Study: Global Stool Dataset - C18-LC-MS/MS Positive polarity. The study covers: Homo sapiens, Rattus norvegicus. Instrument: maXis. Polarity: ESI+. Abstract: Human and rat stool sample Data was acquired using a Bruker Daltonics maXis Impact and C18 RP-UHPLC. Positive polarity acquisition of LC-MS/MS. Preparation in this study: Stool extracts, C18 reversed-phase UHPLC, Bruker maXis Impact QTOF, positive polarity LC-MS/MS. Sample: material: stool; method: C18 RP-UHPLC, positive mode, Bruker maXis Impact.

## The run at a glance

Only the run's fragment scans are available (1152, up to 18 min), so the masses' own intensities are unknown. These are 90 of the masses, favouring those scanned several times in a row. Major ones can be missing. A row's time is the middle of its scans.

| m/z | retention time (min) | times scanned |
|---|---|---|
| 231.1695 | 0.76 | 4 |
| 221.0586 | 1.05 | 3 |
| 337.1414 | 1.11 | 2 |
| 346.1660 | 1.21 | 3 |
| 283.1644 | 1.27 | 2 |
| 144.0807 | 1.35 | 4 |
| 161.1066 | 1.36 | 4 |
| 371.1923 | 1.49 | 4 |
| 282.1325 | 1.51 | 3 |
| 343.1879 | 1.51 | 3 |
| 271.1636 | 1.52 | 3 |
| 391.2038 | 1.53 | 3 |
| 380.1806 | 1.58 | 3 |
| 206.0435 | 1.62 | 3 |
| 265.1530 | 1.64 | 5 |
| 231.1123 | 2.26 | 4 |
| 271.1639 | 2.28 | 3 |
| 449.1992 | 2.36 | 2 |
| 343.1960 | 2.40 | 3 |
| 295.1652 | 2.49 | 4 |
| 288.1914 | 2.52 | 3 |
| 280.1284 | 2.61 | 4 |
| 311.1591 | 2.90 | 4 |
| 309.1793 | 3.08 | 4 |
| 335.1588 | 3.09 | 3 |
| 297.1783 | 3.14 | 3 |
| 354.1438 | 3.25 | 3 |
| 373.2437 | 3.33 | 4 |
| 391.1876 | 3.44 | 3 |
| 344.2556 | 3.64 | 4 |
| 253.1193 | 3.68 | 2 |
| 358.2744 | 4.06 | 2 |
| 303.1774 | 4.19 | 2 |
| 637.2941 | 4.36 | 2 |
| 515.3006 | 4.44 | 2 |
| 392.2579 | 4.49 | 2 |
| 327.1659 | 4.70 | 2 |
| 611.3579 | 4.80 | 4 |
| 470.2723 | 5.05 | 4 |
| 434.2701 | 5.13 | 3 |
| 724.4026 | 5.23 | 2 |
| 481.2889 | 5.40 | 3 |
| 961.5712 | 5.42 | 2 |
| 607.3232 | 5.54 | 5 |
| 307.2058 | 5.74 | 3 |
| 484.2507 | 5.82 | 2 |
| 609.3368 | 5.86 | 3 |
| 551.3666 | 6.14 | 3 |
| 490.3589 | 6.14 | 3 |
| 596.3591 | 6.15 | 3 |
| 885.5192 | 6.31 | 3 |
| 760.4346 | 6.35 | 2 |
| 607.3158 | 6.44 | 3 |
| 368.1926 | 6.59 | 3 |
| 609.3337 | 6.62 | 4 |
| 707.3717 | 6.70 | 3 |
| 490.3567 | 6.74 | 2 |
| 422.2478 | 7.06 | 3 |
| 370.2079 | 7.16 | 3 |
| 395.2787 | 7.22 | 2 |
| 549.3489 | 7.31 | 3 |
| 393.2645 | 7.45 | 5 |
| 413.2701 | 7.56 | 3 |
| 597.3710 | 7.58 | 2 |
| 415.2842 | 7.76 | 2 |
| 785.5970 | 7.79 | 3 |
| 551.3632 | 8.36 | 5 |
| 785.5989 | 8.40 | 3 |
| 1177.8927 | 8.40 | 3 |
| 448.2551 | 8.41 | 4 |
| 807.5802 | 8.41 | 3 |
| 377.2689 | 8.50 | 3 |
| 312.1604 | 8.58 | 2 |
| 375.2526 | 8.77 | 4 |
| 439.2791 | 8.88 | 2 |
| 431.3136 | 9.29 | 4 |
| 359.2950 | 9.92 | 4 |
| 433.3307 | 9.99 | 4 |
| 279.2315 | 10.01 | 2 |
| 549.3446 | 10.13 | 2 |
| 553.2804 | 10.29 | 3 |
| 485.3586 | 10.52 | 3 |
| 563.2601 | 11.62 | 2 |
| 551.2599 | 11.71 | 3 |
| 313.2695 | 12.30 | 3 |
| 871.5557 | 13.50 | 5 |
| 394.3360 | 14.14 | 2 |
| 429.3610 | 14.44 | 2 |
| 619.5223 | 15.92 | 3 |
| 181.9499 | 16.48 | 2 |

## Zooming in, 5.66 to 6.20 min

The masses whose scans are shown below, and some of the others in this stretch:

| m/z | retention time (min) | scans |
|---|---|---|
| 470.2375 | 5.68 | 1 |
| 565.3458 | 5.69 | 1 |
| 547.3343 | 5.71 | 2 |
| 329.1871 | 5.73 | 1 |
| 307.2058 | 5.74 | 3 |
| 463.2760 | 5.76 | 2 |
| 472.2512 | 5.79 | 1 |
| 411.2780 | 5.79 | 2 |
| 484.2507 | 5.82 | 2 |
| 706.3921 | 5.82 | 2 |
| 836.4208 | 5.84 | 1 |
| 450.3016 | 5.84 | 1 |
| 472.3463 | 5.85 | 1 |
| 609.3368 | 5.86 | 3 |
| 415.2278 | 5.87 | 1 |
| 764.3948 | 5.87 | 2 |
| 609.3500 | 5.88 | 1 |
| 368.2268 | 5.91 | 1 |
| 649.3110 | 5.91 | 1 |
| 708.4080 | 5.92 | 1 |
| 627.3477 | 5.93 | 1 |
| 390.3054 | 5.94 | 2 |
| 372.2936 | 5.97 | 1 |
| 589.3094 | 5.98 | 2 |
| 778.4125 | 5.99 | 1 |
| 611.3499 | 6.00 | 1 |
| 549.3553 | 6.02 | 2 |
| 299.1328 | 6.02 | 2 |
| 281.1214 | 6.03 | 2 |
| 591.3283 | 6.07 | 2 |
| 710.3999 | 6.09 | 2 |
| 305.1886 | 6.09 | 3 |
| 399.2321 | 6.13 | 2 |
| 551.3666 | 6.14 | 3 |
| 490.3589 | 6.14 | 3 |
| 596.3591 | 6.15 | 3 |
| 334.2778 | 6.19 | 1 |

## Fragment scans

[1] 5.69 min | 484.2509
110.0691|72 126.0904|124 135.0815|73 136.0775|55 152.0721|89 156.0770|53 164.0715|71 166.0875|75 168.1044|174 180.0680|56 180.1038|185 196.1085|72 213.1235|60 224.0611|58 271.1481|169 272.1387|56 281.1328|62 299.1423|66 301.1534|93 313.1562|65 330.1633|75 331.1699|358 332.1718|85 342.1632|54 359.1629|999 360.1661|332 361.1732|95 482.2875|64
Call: Ion formula probably C26H34N3O6+. Estimated probability 0.66.
Assigned peaks: 126.0904: C7H12NO+; 135.0815: C9H11O+; 136.0775: C8H10NO+; 152.0721: C8H10NO2+; 156.0770: C6H10N3O2+; 164.0715: C9H10NO2+; 166.0875: C9H12NO2+; 180.1038: C10H14NO2+; 196.1085: C9H14N3O2+; 213.1235: C10H17N2O3+; 271.1481: C21H19+; 272.1387: C15H18N3O2+; 299.1423: C17H19N2O3+; 301.1534: C17H21N2O3+; 313.1562: C18H21N2O3+; 331.1699: C23H23O2+

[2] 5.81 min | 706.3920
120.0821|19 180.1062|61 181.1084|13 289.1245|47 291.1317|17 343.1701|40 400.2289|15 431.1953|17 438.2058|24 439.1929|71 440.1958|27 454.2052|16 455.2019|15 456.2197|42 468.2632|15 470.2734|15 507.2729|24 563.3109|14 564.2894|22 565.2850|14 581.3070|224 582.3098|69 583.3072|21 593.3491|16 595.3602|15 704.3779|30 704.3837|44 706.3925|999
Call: Formula C43H49F2N5O2 ([M+H]+), rings plus double bonds: 21. No structure assigned.
Assigned peaks: 180.1062: C5H12F2N5+; 343.1701: C24H23O2+; 438.2058: C30H26F2N+; 595.3602: C38H45F2N4+; 706.3925: precursor

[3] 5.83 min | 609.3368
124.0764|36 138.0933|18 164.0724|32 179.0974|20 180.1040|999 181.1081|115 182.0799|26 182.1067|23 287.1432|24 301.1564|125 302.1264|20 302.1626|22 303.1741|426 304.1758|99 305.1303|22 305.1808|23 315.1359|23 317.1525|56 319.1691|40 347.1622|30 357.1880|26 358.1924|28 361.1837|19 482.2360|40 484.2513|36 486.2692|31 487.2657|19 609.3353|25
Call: Ion C33H45N4O7+, likely [M+H]+ of C33H44N4O7; structure open. Estimated probability 0.84. Likely class: Tetrapyrroles and derivatives.
Assigned peaks: 180.1040: C10H14NO2+; 301.1564: C17H21N2O3+; 303.1741: C22H23O+; 482.2360: C31H32NO4+; 609.3353: precursor

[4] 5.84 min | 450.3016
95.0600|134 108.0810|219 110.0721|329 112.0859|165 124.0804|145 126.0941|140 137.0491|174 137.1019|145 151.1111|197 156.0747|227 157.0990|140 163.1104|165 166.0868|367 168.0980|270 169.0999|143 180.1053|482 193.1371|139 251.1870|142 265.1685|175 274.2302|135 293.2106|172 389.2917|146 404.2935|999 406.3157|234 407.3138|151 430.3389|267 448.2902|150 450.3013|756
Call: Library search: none. Formula: undetermined. Losses from the precursor: CH2O2 to 404.2935. Small ions: 108.0810 C7H10N+.

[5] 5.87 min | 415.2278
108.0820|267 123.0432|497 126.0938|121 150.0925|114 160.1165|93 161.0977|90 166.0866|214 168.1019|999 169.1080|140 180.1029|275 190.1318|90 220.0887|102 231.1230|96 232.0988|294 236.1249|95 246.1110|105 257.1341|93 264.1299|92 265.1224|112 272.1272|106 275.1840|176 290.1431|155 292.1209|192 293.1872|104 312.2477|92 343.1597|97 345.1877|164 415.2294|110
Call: Ion formula probably C23H31N2O5+. A better scan would help confirm this. Estimated probability 0.80.
Assigned peaks: 108.0820: C7H10N+; 123.0432: C7H7O2+; 150.0925: C9H12NO+; 161.0977: C11H13O+; 166.0866: C9H12NO2+; 168.1019: C9H14NO2+; 180.1029: C10H14NO2+; 231.1230: C11H19O5+; 232.0988: C13H14NO3+; 246.1110: C14H16NO3+; 257.1341: C20H17+; 265.1224: C18H17O2+; 272.1272: C16H18NO3+; 292.1209: C15H18NO5+; 293.1872: C16H25N2O3+

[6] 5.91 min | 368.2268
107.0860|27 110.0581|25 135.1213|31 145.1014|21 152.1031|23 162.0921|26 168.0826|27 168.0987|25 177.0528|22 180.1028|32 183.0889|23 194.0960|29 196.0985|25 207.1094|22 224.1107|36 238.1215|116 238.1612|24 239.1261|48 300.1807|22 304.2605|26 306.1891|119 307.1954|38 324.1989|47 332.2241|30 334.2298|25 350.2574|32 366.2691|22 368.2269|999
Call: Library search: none. Formula: undetermined. Small ions: 107.0860 C8H11+.

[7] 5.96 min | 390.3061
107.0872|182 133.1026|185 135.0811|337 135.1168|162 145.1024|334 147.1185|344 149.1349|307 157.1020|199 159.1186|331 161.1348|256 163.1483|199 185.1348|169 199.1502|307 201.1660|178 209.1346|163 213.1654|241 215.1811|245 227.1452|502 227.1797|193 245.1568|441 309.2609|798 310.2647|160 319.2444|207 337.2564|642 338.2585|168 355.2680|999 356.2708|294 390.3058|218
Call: The ion is C24H40NO3+. Estimated probability 0.98. Likely class: Steroids and steroid derivatives.
Chance of each structure: CC(CCC(=O)O)C1CCC2C3=CCC4CCCCC4(C)C3CC(=O)C21C as [M+NH4]+ (in silico): 0.07; CC(CCC(=O)O)C1CCC2C3CCC4CC(N)CCC4(C)C3CC(=O)C12C as [M+H]+ (in silico): 0.03; none of these: 0.90
Assigned peaks: 107.0872: C8H11+; 133.1026: C10H13+; 135.0811: C9H11O+; 135.1168: C10H15+; 145.1024: C11H13+; 147.1185: C11H15+; 157.1020: C12H13+; 159.1186: C12H15+; 163.1483: C12H19+; 199.1502: C15H19+; 201.1660: C15H21+; 209.1346: C16H17+; 213.1654: C16H21+; 215.1811: C16H23+; 227.1797: C17H23+; 309.2609: C23H33+; 319.2444: C24H31+; 337.2564: C24H33O+ loss of 2 H2O + NH3; 390.3058: precursor

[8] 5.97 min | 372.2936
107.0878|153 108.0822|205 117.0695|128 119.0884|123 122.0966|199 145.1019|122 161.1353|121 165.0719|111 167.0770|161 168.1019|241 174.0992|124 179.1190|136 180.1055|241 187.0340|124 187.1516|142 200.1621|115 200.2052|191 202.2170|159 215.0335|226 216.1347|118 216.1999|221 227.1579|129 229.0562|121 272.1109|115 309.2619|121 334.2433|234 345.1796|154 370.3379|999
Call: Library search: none. Formula: undetermined. Small ions: 145.1019 C11H13+, 108.0822 C7H10N+.

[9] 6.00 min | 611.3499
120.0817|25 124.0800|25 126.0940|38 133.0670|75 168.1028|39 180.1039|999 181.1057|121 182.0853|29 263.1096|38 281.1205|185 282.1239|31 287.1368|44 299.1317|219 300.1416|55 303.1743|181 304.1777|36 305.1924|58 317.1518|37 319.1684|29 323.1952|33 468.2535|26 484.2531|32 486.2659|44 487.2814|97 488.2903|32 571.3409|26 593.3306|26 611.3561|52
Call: Ion formula probably C33H47N4O7+. This ion alone may not settle the call. Estimated probability 0.63.
Assigned peaks: 180.1039: C10H14NO2+; 287.1368: C11H19N4O5+; 299.1317: C19H15N4+; 300.1416: C21H18NO+; 303.1743: C22H23O+; 305.1924: C22H25O+; 486.2659: C31H36NO4+

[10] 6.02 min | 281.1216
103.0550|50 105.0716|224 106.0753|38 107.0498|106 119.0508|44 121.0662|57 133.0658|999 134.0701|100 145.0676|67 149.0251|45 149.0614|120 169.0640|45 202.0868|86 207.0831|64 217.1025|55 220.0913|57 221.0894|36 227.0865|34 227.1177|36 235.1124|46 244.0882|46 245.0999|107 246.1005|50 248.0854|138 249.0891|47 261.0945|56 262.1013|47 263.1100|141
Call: Ion formula probably C15H21O3S+. Estimated probability 0.55.
Assigned peaks: 103.0550: C8H7+; 105.0716: C8H9+; 107.0498: C7H7O+; 119.0508: C8H7O+; 121.0662: C8H9O+; 133.0658: C9H9O+; 145.0676: C7H13OS+; 149.0251: C8H5O3+; 149.0614: C9H9O2+; 169.0640: C12H9O+; 207.0831: C12H15OS+ loss of C3H6O2; 245.0999: C15H17OS+ loss of 2 H2O; 263.1100: C15H19O2S+ loss of H2O

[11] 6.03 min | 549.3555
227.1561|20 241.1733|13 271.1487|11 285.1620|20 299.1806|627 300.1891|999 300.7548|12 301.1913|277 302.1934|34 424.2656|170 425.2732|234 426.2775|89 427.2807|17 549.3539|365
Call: Ion formula probably C30H49N2O7+. This ion alone may not settle the call. Estimated probability 0.64.
Assigned peaks: 425.2732: C27H37O4+; 549.3539: precursor

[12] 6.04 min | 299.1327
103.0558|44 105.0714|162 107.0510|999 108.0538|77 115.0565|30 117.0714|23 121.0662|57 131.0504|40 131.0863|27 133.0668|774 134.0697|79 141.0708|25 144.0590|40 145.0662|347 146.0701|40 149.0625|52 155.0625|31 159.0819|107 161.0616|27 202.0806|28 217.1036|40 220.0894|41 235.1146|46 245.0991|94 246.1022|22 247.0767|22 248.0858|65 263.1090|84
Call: [M+H]+ of C18H18O4, probably Enterolactone, O=C1OCC(Cc2cccc(O)c2)C1Cc1cccc(O)c1. Some main peaks are unassigned, so the spectrum may be mixed.

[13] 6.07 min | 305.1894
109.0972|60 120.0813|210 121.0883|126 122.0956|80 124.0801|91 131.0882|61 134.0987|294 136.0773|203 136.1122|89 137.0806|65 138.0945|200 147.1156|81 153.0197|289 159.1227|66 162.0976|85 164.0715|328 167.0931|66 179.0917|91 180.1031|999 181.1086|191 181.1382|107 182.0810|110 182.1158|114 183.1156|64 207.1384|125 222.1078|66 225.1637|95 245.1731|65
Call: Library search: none. Tentative formulas, best first: C17H25N2O3+ 0.08. Small ions: 120.0813 C8H10N+. Possible markers: 120.0813 (phenylalanine immonium).

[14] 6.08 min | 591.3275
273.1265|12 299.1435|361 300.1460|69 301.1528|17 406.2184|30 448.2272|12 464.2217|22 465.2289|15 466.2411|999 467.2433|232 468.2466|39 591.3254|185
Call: Ion formula probably C29H48N2NaO9+. This ion alone may not settle the call. Estimated probability 0.56.

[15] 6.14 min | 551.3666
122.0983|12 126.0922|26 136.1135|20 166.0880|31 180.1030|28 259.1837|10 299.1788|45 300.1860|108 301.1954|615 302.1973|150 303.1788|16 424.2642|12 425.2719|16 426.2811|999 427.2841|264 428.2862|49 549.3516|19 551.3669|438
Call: Ion formula probably C32H47N4O4+. Estimated probability 0.50.
Assigned peaks: 301.1954: C23H25+; 426.2811: C30H36NO+; 551.3669: precursor

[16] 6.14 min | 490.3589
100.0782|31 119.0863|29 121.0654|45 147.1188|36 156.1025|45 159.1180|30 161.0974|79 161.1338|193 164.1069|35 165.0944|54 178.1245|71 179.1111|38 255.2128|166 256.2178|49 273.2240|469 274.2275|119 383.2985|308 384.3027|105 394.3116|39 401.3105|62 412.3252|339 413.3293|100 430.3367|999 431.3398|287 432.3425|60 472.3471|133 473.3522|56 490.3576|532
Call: Ion formula probably C29H48NO5+. A better scan would help confirm this. Estimated probability 0.85.
Assigned peaks: 121.0654: C8H9O+; 156.1025: C8H14NO2+; 161.0974: C11H13O+; 161.1338: C12H17+; 178.1245: C11H16NO+; 255.2128: C19H27+; 273.2240: C19H29O+; 383.2985: C26H39O2+; 412.3252: C27H42NO2+ loss of C2H6O3; 430.3367: C27H44NO3+ loss of C2H4O2; 472.3471: C29H46NO4+ loss of H2O; 490.3576: precursor

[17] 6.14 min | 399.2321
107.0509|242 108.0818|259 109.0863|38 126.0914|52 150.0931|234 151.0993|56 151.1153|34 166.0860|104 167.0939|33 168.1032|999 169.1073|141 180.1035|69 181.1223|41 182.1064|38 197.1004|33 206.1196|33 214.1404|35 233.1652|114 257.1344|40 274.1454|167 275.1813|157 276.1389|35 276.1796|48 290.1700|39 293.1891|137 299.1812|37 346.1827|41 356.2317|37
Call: Ion C23H31N2O4+, likely [M+H]+ of C23H30N2O4; structure open. Estimated probability 0.81.
Assigned peaks: 107.0509: C7H7O+; 108.0818: C7H10N+; 126.0914: C7H12NO+; 150.0931: C9H12NO+; 166.0860: C9H12NO2+; 168.1032: C9H14NO2+; 180.1035: C10H14NO2+; 181.1223: C11H17O2+; 233.1652: C14H21N2O+; 274.1454: C16H20NO3+; 275.1813: C21H23+; 346.1827: C23H24NO2+ loss of 2 H2O + NH3

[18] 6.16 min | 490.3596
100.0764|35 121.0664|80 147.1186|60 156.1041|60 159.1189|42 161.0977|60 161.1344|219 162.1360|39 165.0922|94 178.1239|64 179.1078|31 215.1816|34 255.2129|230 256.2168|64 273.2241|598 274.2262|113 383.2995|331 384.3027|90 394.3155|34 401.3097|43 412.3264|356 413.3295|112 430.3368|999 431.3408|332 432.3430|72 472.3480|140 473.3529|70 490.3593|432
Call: Ion formula probably C29H48NO5+. A better scan would help confirm this. Estimated probability 0.78.
Assigned peaks: 121.0664: C8H9O+; 147.1186: C11H15+; 161.0977: C11H13O+; 161.1344: C12H17+; 165.0922: C10H13O2+; 178.1239: C11H16NO+; 255.2129: C19H27+; 273.2241: C19H29O+; 430.3368: C27H44NO3+ loss of C2H4O2; 490.3593: precursor

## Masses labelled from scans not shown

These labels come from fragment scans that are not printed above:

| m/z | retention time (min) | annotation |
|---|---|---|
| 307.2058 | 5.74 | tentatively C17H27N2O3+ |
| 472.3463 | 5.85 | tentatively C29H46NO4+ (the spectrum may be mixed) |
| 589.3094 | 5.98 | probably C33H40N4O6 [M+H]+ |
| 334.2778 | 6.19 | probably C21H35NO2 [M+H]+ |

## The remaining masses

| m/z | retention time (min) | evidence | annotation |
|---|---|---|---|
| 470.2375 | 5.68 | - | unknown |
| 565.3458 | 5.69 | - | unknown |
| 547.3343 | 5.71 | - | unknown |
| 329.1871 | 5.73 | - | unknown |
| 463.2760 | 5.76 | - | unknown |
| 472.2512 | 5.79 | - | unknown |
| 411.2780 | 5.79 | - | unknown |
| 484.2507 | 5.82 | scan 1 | tentatively C26H34N3O6+ |
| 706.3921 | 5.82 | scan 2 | probably C43H49F2N5O2 [M+H]+ |
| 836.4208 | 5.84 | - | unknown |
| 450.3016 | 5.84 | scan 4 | unknown |
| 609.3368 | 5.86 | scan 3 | probably C33H44N4O7 [M+H]+ |
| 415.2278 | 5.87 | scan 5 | tentatively C23H31N2O5+ |
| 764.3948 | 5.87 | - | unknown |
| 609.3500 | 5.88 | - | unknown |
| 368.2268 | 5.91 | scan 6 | unknown |
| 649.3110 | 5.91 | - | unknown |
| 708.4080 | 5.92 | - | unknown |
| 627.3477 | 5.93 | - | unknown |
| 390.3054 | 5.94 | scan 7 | C24H40NO3+ |
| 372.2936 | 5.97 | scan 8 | unknown |
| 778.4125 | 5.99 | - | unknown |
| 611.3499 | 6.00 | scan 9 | tentatively C33H47N4O7+ |
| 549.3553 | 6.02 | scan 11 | tentatively C30H49N2O7+ |
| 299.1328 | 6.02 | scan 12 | likely Enterolactone, C18H18O4 [M+H]+ (the spectrum may be mixed) |
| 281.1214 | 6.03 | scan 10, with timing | tentatively C15H21O3S+, though it may just be [M+H-H2O]+ of the molecule that gives 299.1328 (likely Enterolactone) |
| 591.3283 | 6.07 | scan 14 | tentatively C29H48N2NaO9+ |
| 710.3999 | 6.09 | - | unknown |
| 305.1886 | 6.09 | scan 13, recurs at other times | unknown (perhaps background, or a peak's tail) |
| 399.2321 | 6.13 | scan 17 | probably C23H30N2O4 [M+H]+ |
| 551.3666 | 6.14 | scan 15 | tentatively C32H47N4O4+ |
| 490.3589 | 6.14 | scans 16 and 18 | tentatively C29H48NO5+ |
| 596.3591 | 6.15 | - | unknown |